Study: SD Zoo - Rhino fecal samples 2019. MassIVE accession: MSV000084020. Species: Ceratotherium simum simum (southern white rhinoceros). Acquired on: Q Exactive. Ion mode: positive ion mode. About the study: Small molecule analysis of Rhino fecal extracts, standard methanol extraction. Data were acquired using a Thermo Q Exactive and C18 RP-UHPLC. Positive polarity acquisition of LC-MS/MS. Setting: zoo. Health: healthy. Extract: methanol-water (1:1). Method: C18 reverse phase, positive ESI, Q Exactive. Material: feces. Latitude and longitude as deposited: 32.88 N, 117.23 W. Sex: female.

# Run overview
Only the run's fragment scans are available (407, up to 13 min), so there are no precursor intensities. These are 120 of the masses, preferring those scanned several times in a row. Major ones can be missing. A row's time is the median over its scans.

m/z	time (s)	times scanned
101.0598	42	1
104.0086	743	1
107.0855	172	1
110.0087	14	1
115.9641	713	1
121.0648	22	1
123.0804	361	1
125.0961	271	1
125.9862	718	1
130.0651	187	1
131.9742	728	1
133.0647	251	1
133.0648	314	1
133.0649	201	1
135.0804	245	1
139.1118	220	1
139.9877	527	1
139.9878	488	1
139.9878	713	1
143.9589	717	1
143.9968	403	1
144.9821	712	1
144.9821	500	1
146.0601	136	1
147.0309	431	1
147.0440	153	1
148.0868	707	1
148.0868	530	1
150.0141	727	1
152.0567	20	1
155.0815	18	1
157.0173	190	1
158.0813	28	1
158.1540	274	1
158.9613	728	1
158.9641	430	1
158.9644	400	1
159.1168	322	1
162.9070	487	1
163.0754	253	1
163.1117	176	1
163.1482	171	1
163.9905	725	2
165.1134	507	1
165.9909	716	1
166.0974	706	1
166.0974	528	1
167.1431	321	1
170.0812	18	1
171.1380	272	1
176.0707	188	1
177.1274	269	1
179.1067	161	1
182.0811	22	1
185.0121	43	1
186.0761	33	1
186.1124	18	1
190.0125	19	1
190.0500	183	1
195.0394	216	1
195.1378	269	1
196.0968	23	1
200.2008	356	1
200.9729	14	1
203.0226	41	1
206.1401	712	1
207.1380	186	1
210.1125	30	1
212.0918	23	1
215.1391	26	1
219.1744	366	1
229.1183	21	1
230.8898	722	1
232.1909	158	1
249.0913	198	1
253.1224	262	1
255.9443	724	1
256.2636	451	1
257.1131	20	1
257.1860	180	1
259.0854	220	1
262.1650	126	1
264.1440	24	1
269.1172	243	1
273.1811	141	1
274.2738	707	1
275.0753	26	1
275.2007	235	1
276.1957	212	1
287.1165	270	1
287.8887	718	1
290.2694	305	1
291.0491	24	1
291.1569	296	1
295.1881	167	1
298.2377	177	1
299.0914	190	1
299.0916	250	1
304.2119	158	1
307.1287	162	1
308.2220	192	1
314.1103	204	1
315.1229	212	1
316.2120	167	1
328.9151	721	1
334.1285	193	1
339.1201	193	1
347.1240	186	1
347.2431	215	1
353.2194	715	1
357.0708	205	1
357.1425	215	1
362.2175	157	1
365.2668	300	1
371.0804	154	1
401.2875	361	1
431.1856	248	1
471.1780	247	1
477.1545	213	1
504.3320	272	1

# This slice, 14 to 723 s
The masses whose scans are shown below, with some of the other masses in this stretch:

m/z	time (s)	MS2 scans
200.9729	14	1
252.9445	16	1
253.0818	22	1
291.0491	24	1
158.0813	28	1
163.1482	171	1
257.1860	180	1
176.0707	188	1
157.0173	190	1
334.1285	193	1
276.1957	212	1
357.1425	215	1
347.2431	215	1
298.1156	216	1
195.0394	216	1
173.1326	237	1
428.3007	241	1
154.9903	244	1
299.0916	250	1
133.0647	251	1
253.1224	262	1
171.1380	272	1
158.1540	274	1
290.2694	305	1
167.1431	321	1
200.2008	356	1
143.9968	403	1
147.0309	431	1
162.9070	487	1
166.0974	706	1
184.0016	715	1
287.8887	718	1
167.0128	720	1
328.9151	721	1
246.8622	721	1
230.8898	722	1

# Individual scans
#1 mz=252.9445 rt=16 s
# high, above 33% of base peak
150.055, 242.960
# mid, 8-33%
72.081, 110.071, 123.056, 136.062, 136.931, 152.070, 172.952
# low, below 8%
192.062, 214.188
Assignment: Reads as inorganic or metal-containing ion. This scan alone may not settle the call. Confidence 0.78.

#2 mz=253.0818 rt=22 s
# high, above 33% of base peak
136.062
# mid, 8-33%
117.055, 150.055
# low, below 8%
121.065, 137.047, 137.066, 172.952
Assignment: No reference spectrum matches. Formula: undetermined. By mass alone: 136.062 C5H6N5+, 121.065 C8H9O+, 117.055 C5H9O3+. Possible markers: 136.062 (protonated adenine).

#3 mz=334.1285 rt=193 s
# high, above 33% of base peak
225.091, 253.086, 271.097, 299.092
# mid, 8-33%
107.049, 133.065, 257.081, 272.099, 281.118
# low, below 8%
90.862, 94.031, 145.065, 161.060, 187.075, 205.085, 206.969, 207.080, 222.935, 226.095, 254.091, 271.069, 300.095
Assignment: Ion C17H20NO6+, likely [M+NH4]+ of C17H16O6; structure open. Confidence 0.73.
Annotated peaks:
107.049 C7H7O+
133.065 C9H9O+
145.065 C10H9O+
161.060 C10H9O2+
187.075 C12H11O2+
207.080 C15H11O+
225.091 C15H13O2+
253.086 C16H13O3+
257.081 C15H13O4+
271.097 C16H15O4+
299.092 C17H15O5+

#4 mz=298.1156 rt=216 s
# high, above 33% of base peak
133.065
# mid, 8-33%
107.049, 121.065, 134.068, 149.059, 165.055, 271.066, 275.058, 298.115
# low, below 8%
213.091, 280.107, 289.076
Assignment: Ion C18H17O4+, likely [M+H]+ of C18H16O4; structure open. The selected precursor is its M+1 isotope peak. Confidence 0.72.

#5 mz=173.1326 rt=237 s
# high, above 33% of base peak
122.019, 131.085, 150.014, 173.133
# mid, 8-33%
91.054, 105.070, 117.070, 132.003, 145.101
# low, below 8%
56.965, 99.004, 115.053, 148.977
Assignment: Ion formula C13H17+; adduct and structure open.

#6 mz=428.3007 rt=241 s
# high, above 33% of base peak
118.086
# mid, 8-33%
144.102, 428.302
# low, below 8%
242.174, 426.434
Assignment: Ion formula probably C23H42NO6+. Confidence 0.79.
Annotated peaks:
118.086 C5H12NO2+
144.102 C7H14NO2+
428.302 C23H42NO6+ (precursor)

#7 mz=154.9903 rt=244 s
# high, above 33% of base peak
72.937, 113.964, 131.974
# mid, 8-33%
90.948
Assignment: Reads as inorganic or metal-containing ion. Confidence 0.80.

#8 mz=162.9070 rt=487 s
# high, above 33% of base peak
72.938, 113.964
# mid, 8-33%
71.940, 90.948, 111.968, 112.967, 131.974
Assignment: Reads as inorganic or metal-containing ion. Confidence 0.80.

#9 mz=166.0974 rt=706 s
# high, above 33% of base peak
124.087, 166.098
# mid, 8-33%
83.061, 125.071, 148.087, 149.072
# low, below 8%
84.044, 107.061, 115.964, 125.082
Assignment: Ion C8H12N3O+, likely [M+H]+ of C8H11N3O; structure open. Confidence 0.87.
Annotated peaks:
83.061 C4H7N2+
84.044 C4H6NO+
107.061 C6H7N2+
124.087 C6H10N3+
125.071 C6H9N2O+
148.087 C8H10N3+
149.072 C8H9N2O+
166.098 C8H12N3O+ (precursor)
Possible structures for C8H11N3O [M+H]+ (probability):
0.09 N-(2,5-dimethylpyrimidin-4-yl)acetamide, CC(=O)Nc1nc(C)ncc1C (in silico)
0.04 CC(=O)Nc1cnc(C)nc1C (in silico)
0.04 CC(=O)Nc1nc(C)cnc1C (in silico)
0.83 other

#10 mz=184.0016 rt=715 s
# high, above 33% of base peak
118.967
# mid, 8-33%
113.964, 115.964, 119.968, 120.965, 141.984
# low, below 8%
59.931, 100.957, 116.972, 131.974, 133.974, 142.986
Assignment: Reads as inorganic or metal-containing ion. Confidence 0.80.

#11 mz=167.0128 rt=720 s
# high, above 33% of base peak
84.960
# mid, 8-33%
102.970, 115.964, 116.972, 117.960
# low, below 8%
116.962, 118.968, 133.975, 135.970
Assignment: Reads as inorganic or metal-containing ion. Confidence 0.80.

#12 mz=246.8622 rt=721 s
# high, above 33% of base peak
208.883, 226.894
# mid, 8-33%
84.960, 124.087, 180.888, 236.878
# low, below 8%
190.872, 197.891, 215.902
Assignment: Reads as inorganic or metal-containing ion. Confidence 0.80.

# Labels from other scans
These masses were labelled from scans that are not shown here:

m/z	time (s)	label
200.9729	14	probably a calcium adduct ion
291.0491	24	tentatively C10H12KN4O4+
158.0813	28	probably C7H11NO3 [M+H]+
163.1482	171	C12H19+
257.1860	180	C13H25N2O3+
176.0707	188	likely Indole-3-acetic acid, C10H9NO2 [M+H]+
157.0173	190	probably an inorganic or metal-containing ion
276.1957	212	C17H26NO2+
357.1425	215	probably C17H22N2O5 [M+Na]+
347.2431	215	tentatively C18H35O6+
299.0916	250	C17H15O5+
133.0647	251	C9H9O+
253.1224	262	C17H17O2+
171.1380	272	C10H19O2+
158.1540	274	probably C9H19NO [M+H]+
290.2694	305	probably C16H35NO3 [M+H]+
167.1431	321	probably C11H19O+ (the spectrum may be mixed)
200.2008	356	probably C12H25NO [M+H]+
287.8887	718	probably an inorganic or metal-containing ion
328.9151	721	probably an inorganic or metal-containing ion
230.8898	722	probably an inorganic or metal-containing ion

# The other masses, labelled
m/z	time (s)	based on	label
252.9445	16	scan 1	probably an inorganic or metal-containing ion
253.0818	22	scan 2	unknown
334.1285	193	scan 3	probably C17H16O6 [M+NH4]+
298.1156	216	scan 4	perhaps an isotope peak of C18H17O4+
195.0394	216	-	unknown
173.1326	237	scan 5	probably C13H17+
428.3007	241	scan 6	tentatively C23H42NO6+
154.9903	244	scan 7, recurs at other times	probably an inorganic or metal-containing ion (perhaps background, or a peak's tail)
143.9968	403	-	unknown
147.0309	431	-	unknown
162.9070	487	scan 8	probably an inorganic or metal-containing ion
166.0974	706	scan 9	probably C8H11N3O [M+H]+
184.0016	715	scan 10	probably an inorganic or metal-containing ion
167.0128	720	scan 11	probably an inorganic or metal-containing ion
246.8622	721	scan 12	probably an inorganic or metal-containing ion